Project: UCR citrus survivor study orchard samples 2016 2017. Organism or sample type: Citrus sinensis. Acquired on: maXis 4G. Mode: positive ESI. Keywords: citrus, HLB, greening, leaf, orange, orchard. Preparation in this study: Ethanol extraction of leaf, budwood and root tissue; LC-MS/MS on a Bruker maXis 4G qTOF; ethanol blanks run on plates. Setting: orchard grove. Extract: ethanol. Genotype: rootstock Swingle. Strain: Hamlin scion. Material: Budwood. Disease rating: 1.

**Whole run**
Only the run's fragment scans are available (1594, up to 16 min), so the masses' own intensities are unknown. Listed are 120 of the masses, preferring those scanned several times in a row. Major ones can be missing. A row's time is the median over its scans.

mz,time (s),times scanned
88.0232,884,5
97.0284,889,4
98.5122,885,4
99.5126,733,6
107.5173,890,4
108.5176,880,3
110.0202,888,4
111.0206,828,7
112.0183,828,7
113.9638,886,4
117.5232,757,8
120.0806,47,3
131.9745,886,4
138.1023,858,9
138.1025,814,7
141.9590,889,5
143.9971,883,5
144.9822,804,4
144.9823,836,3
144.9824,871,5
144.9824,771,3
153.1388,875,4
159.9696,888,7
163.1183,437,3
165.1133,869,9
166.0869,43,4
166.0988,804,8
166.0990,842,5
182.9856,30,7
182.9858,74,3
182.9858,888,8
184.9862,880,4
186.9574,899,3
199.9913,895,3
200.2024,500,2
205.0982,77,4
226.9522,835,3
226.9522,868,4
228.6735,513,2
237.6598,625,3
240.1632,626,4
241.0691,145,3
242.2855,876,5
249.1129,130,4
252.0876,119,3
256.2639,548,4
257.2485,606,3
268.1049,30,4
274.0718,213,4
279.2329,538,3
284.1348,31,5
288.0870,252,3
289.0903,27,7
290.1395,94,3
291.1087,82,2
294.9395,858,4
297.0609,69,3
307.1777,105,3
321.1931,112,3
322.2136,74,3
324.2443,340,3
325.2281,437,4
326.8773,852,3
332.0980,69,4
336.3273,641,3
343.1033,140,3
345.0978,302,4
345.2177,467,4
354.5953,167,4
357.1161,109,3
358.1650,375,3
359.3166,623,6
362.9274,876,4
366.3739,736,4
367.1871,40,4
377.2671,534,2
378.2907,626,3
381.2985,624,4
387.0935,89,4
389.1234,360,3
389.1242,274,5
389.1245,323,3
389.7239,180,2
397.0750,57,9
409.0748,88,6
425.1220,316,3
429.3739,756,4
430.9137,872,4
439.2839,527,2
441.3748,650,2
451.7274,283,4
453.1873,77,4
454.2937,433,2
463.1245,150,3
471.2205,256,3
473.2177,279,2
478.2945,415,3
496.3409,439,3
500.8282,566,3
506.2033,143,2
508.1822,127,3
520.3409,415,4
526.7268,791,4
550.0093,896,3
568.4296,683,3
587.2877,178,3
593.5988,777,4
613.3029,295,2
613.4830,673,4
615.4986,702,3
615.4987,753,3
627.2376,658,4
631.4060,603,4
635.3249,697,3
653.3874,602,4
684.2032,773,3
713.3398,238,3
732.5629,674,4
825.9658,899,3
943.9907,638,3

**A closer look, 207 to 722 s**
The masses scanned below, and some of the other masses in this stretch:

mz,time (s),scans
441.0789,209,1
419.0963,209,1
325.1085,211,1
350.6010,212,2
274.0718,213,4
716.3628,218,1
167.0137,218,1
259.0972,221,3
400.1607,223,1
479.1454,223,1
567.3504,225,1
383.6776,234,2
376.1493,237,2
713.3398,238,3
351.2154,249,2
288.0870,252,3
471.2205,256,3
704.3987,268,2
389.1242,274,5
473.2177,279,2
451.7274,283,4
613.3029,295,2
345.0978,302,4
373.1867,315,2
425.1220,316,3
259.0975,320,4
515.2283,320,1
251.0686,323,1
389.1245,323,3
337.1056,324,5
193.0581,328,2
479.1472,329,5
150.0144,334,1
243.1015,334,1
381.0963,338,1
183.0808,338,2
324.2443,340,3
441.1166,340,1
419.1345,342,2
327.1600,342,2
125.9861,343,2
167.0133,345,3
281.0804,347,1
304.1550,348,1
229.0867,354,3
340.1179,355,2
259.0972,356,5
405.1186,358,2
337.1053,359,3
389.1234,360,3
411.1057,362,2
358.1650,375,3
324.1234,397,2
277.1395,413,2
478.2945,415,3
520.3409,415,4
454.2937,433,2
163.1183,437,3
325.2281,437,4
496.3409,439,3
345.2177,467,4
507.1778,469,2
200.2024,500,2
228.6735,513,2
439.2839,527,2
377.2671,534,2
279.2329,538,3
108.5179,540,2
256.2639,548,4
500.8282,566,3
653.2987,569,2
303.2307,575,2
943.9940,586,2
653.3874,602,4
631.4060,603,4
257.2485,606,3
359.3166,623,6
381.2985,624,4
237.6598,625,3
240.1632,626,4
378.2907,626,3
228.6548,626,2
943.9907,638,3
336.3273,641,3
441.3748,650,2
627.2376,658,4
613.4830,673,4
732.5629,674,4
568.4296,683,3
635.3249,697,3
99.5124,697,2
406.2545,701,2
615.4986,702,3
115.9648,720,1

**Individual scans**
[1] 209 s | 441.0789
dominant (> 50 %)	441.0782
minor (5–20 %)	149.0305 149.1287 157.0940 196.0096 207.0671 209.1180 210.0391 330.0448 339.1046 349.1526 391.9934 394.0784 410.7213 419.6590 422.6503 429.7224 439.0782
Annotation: Ion formula C20H18NaO10+; adduct and structure open. Another ion of the same compound would help confirm this. Much of the strong signal is not assigned to this ion.

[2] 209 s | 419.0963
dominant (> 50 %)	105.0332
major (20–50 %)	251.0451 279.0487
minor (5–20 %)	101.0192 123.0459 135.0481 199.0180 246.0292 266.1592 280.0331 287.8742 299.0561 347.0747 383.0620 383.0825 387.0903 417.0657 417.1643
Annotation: Best ion formula, uncertain: C20H19O10+. Much of the strong signal is not assigned to this ion.

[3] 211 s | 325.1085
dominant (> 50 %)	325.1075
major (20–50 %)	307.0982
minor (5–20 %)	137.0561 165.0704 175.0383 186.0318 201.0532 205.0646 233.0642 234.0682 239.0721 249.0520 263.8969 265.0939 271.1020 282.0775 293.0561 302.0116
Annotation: Ion formula C19H17O5+; adduct and structure open. A better scan would help confirm this.

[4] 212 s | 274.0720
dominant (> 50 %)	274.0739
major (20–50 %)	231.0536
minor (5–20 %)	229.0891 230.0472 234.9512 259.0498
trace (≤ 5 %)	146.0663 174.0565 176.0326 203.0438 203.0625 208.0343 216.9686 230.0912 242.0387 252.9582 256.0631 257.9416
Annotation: Ion formula C14H12NO5+; adduct and structure open. A better scan would help confirm this.

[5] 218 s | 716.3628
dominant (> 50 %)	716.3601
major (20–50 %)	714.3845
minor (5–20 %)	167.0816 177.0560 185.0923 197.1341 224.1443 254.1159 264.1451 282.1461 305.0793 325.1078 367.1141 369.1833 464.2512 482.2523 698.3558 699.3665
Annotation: Mass differences fit H2O to 698.3558. Formula: undetermined. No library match.

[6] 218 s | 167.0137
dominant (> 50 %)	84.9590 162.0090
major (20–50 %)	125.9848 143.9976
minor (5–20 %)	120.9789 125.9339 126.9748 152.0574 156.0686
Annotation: Probably not a sample metabolite as such: manganese adduct ion, MnC6H10NO+.

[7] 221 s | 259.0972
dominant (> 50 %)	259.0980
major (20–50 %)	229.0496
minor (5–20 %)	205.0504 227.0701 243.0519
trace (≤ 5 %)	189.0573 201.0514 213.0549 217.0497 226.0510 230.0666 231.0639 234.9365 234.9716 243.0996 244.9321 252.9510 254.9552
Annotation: Best ion formula, uncertain: C15H15O4+.
Candidates for C15H14O4 [M+H]+, with the chance of each:
- 5-Methoxyseselin, COc1cc2c(c3oc(=O)ccc13)C=CC(C)(C)O2 (0.16)
- 4-methoxy-8,8-dimethylpyrano[2,3-f]chromen-2-one, COc1cc(=O)oc2c3c(ccc12)OC(C)(C)C=C3 (0.05)
- Xanthoxyletin, COc1c2c(cc3oc(=O)ccc13)OC(C)(C)C=C2 (0.04)
- other (0.75)
Peaks:
- 205.0504 = C11H9O4+
- 213.0549 = C13H9O3+
- 217.0497 = C12H9O4+
- 227.0701 = C14H11O3+
- 229.0496 = C13H9O4+
- 231.0639 = C13H11O4+
- 259.0980 = C15H15O4+ (precursor)

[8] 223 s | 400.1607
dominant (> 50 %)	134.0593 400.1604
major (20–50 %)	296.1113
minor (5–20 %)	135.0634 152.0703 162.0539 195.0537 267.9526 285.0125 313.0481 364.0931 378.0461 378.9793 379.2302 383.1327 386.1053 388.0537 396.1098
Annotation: Candidate ion formulas, none certain: C18H26NO9+ 0.32. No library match.

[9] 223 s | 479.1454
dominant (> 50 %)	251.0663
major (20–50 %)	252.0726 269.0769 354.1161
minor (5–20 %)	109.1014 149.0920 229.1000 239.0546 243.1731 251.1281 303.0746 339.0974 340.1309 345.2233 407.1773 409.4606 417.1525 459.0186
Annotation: Ion formula C28H24NaO6+; adduct and structure open. A better scan would help confirm this.

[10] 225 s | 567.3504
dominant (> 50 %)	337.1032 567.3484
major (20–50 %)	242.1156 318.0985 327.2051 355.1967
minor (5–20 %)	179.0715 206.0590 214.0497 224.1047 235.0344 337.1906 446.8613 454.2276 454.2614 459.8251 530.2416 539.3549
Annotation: Best ion formula, uncertain: C27H47N6O7+. A better scan would help confirm this.
Candidates for C27H46N6O7 [M+H]+, with the chance of each:
- Cyclo(glycylleucylvalylleucylprolylseryl), CC(C)CC1N=C(O)C(C(C)C)N=C(O)C(CC(C)C)N=C(O)CN=C(O)C(CO)N=C(O)C2CCCN2C1=O (0.24)
- other (0.76)
Peaks:
- 179.0715 = C10H11O3+
- 214.0497 = C12H8NO3+
- 337.1032 = C15H17N2O7+
- 454.2276 = C20H32N5O7+
- 539.3549 = C26H47N6O6+
- 567.3484 = C27H47N6O7+ (precursor)

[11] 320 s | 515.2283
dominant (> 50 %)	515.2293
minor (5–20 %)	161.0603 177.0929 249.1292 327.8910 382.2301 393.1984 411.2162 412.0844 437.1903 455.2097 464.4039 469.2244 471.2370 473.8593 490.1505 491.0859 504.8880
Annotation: Best ion formula, uncertain: C28H35O9+.

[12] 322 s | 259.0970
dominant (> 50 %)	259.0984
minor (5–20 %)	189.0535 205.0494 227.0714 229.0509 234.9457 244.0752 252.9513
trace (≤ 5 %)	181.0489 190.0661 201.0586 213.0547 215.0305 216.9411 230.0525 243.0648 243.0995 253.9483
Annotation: Tentatively Xanthoxyletin, COc1c2c(cc3oc(=O)ccc13)OC(C)(C)C=C2 or a related isomer (C15H14O4, [M+H]+).
Candidates for C15H14O4 [M+H]+, with the chance of each:
- Xanthoxyletin, COc1c2c(cc3oc(=O)ccc13)OC(C)(C)C=C2 (0.15)
- 4-methoxy-8,8-dimethylpyrano[2,3-f]chromen-2-one, COc1cc(=O)oc2c3c(ccc12)OC(C)(C)C=C3 (0.11)
- 5-Methoxyseselin, COc1cc2c(c3oc(=O)ccc13)C=CC(C)(C)O2 (0.08)
- Alloxanthoxyletin, COc1cc2oc(=O)ccc2c2c1C=CC(C)(C)O2 (0.07)
- other (0.59)
Peaks:
- 181.0489 = C9H9O4+
- 189.0535 = C11H9O3+
- 205.0494 = C11H9O4+
- 213.0547 = C13H9O3+
- 227.0714 = C14H11O3+
- 229.0509 = C13H9O4+
- 243.0648 = C14H11O4+
- 259.0984 = C15H15O4+ (precursor)

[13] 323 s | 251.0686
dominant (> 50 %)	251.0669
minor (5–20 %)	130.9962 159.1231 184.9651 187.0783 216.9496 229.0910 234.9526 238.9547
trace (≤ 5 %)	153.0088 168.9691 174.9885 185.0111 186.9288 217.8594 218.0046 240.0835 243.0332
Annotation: Best ion formula, uncertain: C14H12NaO3+. A better scan would help confirm this.

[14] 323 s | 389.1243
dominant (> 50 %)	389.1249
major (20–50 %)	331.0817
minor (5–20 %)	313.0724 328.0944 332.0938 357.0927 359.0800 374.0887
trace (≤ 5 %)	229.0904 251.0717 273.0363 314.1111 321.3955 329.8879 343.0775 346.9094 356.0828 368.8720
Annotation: Best ion formula, uncertain: C20H21O8+. A better scan would help confirm this.

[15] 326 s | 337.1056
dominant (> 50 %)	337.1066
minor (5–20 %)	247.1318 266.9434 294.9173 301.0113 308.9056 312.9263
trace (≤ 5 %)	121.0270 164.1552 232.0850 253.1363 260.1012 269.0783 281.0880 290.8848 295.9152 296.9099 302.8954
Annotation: Best ion formula, uncertain: C18H18NaO5+. Another ion of the same compound would help confirm this.

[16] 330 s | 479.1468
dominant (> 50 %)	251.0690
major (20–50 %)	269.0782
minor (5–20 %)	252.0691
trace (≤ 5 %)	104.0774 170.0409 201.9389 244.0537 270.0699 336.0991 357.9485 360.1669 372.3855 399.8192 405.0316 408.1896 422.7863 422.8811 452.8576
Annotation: Best ion formula, uncertain: C28H24NaO6+. A better scan would help confirm this.
Peaks:
- 269.0782 = C14H14NaO4+

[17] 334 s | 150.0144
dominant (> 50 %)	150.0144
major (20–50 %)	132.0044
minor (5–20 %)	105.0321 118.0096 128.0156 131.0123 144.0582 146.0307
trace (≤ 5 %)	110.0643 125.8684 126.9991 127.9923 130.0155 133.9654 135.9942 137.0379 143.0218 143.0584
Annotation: Mass differences fit H2O to 132.0044. Formula: undetermined. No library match.

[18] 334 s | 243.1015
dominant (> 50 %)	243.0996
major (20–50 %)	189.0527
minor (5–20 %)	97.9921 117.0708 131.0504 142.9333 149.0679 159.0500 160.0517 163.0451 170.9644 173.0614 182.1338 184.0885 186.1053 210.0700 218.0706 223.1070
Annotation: Ion formula C15H15O3+; adduct and structure open.

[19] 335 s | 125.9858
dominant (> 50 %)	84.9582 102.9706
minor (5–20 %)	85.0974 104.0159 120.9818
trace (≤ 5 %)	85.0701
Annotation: Probably not a sample metabolite as such: calcium adduct ion, CaC3H4NO2+.

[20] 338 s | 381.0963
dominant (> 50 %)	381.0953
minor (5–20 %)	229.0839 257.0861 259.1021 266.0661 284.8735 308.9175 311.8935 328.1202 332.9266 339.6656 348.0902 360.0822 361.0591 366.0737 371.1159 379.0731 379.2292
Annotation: Best ion formula, uncertain: C19H18NaO7+. A better scan would help confirm this.

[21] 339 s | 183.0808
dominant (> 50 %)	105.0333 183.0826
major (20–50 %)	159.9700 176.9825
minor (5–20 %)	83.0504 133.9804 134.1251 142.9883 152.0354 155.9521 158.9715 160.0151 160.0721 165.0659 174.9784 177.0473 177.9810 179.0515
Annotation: Mass differences fit C6H6 to 105.0333. Low-mass fragments fit 83.0504 C5H7O+. Formula: undetermined. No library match.

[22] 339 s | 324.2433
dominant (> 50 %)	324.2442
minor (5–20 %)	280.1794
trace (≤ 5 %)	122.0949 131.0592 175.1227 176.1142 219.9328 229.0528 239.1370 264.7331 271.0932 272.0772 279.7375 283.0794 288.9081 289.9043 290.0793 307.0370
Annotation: [M+H]+ of C21H29N3, probably 4-[4-(diethylamino)benzenecarboximidoyl]-N,N-diethylaniline, CCN(CC)c1ccc(C(=N)c2ccc(N(CC)CC)cc2)cc1.

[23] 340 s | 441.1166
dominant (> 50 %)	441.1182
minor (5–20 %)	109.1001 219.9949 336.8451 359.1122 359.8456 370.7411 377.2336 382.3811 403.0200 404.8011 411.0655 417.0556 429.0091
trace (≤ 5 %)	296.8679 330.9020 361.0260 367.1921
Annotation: Ion formula C21H22NaO9+; adduct and structure open. A better scan would help confirm this.

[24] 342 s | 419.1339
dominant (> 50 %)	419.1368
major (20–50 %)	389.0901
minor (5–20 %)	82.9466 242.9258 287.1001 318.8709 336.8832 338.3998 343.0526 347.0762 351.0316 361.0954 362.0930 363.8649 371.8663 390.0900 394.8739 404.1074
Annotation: Best ion formula, uncertain: C21H23O9+.

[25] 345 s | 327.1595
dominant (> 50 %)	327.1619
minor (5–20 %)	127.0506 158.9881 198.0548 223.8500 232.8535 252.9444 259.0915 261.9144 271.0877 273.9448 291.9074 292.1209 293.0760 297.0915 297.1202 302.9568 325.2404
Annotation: Ion formula C20H23O4+; adduct and structure open. A better scan would help confirm this.

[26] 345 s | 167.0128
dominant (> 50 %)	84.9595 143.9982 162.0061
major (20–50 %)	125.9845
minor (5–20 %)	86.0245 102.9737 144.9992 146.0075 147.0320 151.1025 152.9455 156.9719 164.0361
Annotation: Probably not a sample metabolite as such: calcium adduct ion, CaC5H7N2O2+. A better scan would help confirm this.

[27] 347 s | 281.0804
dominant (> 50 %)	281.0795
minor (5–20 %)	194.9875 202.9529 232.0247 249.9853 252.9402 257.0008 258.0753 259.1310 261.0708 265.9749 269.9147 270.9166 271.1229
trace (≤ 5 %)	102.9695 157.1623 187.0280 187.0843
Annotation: Best ion formula, uncertain: C15H14NaO4+. A better scan would help confirm this.

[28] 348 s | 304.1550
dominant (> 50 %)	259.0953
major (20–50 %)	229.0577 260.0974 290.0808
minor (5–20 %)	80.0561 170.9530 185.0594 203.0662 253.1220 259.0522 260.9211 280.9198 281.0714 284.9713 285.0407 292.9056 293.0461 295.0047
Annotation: Best ion formula, uncertain: C17H22NO4+. A better scan would help confirm this. Much of the strong signal is not assigned to this ion.

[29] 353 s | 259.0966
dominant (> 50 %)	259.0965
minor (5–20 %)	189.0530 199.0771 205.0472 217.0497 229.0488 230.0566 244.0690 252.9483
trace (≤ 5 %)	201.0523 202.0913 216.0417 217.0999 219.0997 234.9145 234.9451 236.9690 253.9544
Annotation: Ion formula C15H15O4+; adduct and structure open.

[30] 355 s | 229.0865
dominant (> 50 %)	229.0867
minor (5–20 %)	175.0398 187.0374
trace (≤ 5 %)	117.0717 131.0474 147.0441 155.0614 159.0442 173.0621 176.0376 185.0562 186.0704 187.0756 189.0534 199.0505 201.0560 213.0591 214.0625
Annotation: Ion C14H13O3+, likely [M+H]+ of C14H12O3; structure open. Class: Coumarins and derivatives. A better scan would help confirm this.
Candidates for C14H12O3 [M+H]+, with the chance of each:
- Seselin, CC1(C)C=Cc2c(ccc3ccc(=O)oc23)O1 (0.08)
- angenomalin, C=C(C)C1Cc2c(ccc3ccc(=O)oc23)O1 (0.07)
- other (0.85)
Peaks:
- 147.0441 = C9H7O2+
- 159.0442 = C10H7O2+
- 175.0398 = C10H7O3+
- 187.0756 = C12H11O2+
- 189.0534 = C11H9O3+
- 201.0560 = C12H9O3+
- 229.0867 = C14H13O3+ (precursor)

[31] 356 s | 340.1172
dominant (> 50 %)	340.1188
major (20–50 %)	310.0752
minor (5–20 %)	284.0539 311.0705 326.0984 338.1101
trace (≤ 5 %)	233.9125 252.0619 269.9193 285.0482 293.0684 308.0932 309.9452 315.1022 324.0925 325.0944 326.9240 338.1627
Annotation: Best ion formula, uncertain: C19H18NO5+. A better scan would help confirm this.

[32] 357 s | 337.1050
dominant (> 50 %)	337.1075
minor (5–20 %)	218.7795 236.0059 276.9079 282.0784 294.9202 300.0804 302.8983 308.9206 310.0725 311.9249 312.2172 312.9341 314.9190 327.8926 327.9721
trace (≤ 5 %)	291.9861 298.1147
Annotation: Ion formula C18H18NaO5+; adduct and structure open. Another ion of the same compound would help confirm this.

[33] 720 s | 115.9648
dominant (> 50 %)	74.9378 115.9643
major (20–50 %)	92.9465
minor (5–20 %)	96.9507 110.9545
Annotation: Reads as inorganic or metal-containing ion. A better scan would help confirm this.

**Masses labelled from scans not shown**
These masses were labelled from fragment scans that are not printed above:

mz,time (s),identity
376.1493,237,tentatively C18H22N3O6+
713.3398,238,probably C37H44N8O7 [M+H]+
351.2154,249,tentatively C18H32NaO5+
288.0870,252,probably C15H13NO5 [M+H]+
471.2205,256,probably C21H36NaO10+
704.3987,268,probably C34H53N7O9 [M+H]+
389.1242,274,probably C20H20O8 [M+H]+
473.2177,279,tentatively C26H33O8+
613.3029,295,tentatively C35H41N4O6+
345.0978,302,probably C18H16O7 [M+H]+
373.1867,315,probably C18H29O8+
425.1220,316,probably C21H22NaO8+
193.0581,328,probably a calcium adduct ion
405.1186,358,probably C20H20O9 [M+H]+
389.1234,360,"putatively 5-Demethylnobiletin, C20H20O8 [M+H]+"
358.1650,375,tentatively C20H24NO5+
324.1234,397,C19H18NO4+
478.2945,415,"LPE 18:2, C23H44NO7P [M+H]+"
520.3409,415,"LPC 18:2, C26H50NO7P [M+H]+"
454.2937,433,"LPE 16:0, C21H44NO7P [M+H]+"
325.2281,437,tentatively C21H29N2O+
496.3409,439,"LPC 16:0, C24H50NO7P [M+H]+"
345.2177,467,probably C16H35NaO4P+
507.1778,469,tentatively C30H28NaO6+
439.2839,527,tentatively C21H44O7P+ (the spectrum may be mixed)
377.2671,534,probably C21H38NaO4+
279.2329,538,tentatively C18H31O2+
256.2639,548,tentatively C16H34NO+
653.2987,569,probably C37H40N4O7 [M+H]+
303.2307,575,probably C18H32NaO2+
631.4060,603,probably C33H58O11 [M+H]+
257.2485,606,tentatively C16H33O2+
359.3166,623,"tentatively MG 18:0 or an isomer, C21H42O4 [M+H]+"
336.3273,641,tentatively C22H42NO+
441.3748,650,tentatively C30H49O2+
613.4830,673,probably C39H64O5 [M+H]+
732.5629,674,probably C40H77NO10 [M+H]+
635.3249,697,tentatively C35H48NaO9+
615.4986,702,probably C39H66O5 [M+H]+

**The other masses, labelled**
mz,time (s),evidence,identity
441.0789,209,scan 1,probably C20H18NaO10+ (the spectrum may be mixed)
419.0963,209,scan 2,tentatively C20H19O10+ (the spectrum may be mixed)
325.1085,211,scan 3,probably C19H17O5+
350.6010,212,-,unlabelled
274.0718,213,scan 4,probably C14H12NO5+
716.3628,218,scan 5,unlabelled
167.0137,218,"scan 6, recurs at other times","probably a manganese adduct ion (perhaps background, or a peak's tail)"
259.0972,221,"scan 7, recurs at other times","tentatively C15H15O4+ (perhaps background, or a peak's tail)"
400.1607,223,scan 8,unlabelled
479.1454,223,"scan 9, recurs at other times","probably C28H24NaO6+ (perhaps background, or a peak's tail)"
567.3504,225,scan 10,tentatively C27H47N6O7+
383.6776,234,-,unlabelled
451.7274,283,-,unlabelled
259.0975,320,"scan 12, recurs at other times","tentatively Xanthoxyletin or an isomer, C15H14O4 [M+H]+ (perhaps background, or a peak's tail)"
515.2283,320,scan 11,tentatively C28H35O9+
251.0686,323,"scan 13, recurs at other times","tentatively C14H12NaO3+ (perhaps background, or a peak's tail)"
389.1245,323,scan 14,tentatively C20H21O8+
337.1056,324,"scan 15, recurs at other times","tentatively C18H18NaO5+ (perhaps background, or a peak's tail)"
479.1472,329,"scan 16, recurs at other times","tentatively C28H24NaO6+ (perhaps background, or a peak's tail)"
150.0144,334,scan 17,unlabelled
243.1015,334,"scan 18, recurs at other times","probably C15H15O3+ (perhaps background, or a peak's tail)"
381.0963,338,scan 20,tentatively C19H18NaO7+
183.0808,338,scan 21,unlabelled
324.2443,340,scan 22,"likely 4-[4-(diethylamino)benzenecarboximidoyl]-N,N-diethylaniline, C21H29N3 [M+H]+, usually a lab contaminant"
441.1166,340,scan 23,probably C21H22NaO9+
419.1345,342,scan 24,tentatively C21H23O9+
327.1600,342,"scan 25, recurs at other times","probably C20H23O4+ (perhaps background, or a peak's tail)"
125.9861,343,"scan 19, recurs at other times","probably a calcium adduct ion (perhaps background, or a peak's tail)"
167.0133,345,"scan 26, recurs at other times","probably a calcium adduct ion (perhaps background, or a peak's tail)"
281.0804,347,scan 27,tentatively C15H14NaO4+
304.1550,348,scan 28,tentatively C17H22NO4+ (the spectrum may be mixed)
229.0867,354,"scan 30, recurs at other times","probably C14H12O3 [M+H]+ (perhaps background, or a peak's tail)"
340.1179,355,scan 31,tentatively C19H18NO5+
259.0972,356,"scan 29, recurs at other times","probably C15H15O4+ (perhaps background, or a peak's tail)"
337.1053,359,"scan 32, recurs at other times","probably C18H18NaO5+ (perhaps background, or a peak's tail)"
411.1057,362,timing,probably [M+Na]+ of the molecule that gives 389.1234 (putatively 5-Demethylnobiletin)
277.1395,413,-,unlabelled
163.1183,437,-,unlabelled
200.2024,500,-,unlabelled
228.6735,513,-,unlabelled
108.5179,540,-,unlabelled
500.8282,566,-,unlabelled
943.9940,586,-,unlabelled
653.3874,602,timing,probably [M+Na]+ of the molecule that gives 631.4060 (C33H58O11)
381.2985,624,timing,probably [M+Na]+ of the molecule that gives 359.3166 (tentatively MG 18:0 or an isomer)
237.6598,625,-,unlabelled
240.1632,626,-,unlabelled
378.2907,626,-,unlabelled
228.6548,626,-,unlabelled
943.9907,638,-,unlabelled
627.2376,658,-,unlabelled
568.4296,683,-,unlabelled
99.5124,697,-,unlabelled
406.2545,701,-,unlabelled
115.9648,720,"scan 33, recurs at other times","probably an inorganic or metal-containing ion (perhaps background, or a peak's tail)"

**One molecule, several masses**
- At 360 s, 2 masses probably come from one molecule, putatively 5-Demethylnobiletin (C20H20O8): 389.1234 [M+H]+ and 411.1057 [M+Na]+.
- At 603 s, 2 masses probably come from one molecule, C33H58O11: 631.4060 [M+H]+ and 653.3874 [M+Na]+.
- At 623 s, 2 masses probably come from one molecule, tentatively MG 18:0 or an isomer (C21H42O4): 359.3166 [M+H]+ and 381.2985 [M+Na]+.